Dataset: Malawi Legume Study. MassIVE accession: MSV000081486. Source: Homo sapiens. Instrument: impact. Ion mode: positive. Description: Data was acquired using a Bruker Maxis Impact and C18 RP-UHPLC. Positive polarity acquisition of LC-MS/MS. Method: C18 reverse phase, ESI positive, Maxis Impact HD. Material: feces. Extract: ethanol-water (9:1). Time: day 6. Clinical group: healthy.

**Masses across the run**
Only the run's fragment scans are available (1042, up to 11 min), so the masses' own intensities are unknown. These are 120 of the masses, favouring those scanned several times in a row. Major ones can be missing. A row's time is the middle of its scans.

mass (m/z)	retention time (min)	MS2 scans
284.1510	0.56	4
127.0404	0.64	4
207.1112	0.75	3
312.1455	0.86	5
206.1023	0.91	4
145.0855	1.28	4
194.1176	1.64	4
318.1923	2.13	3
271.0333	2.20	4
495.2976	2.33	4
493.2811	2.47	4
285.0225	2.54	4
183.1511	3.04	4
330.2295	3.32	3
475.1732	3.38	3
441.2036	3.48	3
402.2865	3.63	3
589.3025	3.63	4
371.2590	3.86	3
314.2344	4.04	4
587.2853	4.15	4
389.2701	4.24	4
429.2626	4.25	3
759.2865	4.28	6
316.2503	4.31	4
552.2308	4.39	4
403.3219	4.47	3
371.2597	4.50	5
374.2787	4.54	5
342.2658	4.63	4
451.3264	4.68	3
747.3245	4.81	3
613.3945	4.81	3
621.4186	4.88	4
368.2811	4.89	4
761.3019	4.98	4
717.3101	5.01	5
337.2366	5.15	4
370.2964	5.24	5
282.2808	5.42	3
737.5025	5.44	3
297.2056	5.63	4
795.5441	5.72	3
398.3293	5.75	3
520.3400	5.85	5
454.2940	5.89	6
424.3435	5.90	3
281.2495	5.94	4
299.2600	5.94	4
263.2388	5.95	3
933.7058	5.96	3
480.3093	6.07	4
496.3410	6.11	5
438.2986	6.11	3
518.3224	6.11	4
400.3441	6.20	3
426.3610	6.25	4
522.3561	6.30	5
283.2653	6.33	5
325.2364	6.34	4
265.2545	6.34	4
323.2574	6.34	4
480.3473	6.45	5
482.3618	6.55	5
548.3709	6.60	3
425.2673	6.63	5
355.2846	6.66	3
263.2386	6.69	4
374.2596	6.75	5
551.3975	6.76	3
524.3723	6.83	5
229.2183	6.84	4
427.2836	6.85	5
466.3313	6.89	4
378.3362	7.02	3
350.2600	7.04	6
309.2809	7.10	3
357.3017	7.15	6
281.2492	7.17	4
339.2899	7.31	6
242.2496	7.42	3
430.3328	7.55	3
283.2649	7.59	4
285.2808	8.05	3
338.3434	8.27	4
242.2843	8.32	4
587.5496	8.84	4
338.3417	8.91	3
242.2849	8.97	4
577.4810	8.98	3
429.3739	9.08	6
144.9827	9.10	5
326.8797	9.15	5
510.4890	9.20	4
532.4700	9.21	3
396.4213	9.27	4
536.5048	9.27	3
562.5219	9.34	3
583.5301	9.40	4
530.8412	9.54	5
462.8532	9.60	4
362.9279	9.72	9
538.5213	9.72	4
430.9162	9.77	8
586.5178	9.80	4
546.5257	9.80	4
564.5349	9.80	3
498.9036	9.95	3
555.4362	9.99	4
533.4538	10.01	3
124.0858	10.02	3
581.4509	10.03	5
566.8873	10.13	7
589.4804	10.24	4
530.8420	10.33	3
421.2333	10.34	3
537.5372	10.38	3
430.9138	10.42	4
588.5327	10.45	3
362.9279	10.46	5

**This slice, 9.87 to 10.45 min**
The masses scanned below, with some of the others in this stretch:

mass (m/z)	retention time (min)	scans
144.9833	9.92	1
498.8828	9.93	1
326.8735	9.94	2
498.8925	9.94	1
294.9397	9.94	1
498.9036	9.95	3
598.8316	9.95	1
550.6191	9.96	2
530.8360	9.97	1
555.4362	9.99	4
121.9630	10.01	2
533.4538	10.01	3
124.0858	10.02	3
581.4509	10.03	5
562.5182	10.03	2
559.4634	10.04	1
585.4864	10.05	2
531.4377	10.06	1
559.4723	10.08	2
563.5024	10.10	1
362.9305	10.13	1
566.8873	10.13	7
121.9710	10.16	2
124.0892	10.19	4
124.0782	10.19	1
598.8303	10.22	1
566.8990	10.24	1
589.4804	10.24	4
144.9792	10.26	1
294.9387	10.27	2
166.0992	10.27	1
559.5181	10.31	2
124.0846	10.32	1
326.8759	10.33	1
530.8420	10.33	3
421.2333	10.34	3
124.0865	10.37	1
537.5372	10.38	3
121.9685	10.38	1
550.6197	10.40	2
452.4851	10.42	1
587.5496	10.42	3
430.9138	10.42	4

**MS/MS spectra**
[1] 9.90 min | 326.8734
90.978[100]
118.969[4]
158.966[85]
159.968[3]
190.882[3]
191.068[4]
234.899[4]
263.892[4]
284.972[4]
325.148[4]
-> Reads as inorganic or metal-containing ion. This scan alone may not settle the call. Confidence 0.78.

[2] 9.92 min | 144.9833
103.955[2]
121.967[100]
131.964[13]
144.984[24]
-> Likely chromium adduct ion: CrC2H7NO3+. Confidence 0.86.

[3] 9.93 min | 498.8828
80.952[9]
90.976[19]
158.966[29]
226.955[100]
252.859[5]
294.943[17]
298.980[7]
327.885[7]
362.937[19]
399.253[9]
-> Reads as inorganic or metal-containing ion. Confidence 0.80.

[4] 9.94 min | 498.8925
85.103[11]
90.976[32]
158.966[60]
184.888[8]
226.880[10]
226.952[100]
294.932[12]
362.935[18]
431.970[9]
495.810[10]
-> Reads as inorganic or metal-containing ion. Confidence 0.80.

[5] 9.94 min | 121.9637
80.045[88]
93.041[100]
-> Reads as inorganic or metal-containing ion. This scan alone may not settle the call. Confidence 0.70.

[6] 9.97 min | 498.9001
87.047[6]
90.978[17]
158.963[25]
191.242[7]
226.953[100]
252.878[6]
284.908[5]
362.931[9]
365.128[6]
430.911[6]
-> Reads as salt cluster ion. Confidence 0.80.

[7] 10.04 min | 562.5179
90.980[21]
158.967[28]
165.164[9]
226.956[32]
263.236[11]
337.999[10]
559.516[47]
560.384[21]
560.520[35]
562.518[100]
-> The ion is C36H68NO3+. This scan alone may not settle the call. Some main peaks are unassigned, so the spectrum may be mixed.

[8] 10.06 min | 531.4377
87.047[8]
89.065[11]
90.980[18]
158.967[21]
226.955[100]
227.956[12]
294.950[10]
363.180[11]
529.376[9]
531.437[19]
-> Best ion formula, uncertain: C32H60NaO4+. Another ion of the same compound would help confirm this. Some main peaks are unassigned, so the spectrum may be mixed.

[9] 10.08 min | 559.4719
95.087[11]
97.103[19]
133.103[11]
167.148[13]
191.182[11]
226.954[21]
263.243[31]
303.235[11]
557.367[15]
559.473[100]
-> Best ion formula, uncertain: C36H63O4+. This scan alone may not settle the call.

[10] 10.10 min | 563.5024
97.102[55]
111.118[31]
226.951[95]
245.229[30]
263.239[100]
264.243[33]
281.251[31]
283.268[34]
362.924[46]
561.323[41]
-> Best ion formula, uncertain: C36H67O4+. This scan alone may not settle the call. Confidence 0.89.
Peak formulas, by exact mass:
97.102 C7H13+
111.118 C8H15+
245.229 C18H29+
263.239 C18H31O+
281.251 C18H33O2+
283.268 C18H35O2+

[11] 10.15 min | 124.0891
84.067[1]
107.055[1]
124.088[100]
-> Best ion formula, uncertain: C6H10N3+.

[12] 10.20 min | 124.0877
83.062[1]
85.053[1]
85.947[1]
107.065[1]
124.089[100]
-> The ion is C6H10N3+.

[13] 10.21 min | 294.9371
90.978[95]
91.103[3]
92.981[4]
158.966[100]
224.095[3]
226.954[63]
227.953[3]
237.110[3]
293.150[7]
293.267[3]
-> Reads as salt cluster ion. Confidence 0.80.

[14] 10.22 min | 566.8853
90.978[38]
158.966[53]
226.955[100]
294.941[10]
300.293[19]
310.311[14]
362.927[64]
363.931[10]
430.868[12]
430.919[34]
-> Reads as salt cluster ion. Confidence 0.80.

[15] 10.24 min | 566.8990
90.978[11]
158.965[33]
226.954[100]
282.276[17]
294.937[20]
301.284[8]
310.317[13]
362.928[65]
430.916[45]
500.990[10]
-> Reads as inorganic or metal-containing ion. Confidence 0.80.

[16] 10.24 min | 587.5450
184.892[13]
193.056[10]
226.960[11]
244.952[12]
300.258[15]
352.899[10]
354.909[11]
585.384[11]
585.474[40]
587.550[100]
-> Best ion formula, uncertain: C36H72N2NaO2+. Another ion of the same compound would help confirm this.

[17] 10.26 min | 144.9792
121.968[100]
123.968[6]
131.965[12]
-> Reads as inorganic or metal-containing ion. Confidence 0.80.

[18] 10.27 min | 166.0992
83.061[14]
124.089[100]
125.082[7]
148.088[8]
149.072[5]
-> Mass differences fit C2H2O to 124.089. Tentative formulas, best first: C8H12N3O+, score 0.76. If right, neutral C8H11N3O, [M+H]+. Assuming C8H12N3O+: fragment formulas: 149.072 C8H9N2O+, 148.088 C8H10N3+, 124.089 C6H10N3+, 83.061 C4H7N2+. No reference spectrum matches.

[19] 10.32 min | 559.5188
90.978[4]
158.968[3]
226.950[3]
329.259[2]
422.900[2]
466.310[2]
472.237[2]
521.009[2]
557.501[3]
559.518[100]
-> Best ion formula, uncertain: C34H68N2NaO2+. Another ion of the same compound would help confirm this.

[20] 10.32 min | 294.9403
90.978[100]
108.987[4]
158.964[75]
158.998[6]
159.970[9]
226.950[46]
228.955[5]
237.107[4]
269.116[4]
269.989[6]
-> Reads as salt cluster ion. Confidence 0.97.

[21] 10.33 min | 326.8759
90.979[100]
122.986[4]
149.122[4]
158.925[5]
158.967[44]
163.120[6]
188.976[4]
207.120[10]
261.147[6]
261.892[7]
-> Likely salt cluster ion: C2H6O6Cl2Na4K+. Confidence 0.97.

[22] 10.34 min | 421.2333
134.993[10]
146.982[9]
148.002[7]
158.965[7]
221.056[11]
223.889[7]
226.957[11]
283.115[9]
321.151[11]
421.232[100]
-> Best ion formula, uncertain: C18H39NaO7P+.

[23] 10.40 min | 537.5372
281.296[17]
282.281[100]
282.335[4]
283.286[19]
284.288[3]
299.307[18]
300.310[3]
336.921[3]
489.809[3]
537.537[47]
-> Ion C34H69N2O2+, likely [M+H]+ of C34H68N2O2; structure open. This scan alone may not settle the call. Confidence 0.77.
Peak formulas, by exact mass:
281.296 C18H37N2+
282.281 C18H36NO+
299.307 C18H39N2O+
537.537 C34H69N2O2+ (precursor)
Ranked candidates for C34H68N2O2 [M+H]+:
N-[2-(hexadecanoylamino)ethyl]hexadecanamide, CCCCCCCCCCCCCCCC(=O)NCCNC(=O)CCCCCCCCCCCCCCC 0.24
2-hexyl-N-[2-(2-hexyldecanoylamino)ethyl]decanamide, CCCCCCCCC(CCCCCC)C(=O)NCCNC(=O)C(CCCCCC)CCCCCCCC 0.04
none of these 0.72

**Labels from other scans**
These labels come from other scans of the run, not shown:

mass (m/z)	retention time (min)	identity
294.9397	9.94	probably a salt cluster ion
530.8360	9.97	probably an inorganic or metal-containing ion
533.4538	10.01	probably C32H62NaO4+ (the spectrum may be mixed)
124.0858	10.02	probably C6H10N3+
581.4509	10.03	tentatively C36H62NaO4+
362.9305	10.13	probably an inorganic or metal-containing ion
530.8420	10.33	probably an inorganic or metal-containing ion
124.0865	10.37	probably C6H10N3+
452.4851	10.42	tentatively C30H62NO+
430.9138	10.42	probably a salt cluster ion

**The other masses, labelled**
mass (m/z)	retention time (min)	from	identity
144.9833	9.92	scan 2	probably a chromium adduct ion
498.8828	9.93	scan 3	probably an inorganic or metal-containing ion
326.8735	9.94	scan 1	probably an inorganic or metal-containing ion
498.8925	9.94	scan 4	probably an inorganic or metal-containing ion
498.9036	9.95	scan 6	probably a salt cluster ion
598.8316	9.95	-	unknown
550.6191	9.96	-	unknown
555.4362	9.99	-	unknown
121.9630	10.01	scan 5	probably an inorganic or metal-containing ion
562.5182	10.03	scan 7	probably C36H68NO3+ (the spectrum may be mixed)
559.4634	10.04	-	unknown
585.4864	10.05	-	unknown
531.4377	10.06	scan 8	tentatively C32H60NaO4+ (the spectrum may be mixed)
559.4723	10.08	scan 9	tentatively C36H63O4+
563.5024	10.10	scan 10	tentatively C36H67O4+
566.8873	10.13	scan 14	probably a salt cluster ion
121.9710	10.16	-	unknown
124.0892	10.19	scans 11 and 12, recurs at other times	tentatively C6H10N3+ (perhaps background, or a peak's tail)
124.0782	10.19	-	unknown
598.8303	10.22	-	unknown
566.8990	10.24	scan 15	probably an inorganic or metal-containing ion
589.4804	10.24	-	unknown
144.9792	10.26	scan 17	probably an inorganic or metal-containing ion
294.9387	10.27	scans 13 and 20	probably a salt cluster ion
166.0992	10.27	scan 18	unknown
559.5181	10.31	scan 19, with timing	probably [M+Na]+ of the molecule that gives 537.5372 (C34H68N2O2)
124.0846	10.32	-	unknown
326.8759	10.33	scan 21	probably a salt cluster ion
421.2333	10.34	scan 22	tentatively C18H39NaO7P+
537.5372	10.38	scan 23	probably C34H68N2O2 [M+H]+
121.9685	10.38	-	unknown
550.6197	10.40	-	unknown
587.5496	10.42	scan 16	tentatively C36H72N2NaO2+

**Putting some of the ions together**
- At 10.38 min, 2 masses probably come from one molecule, C34H68N2O2: 537.5372 [M+H]+ and 559.5181 [M+Na]+.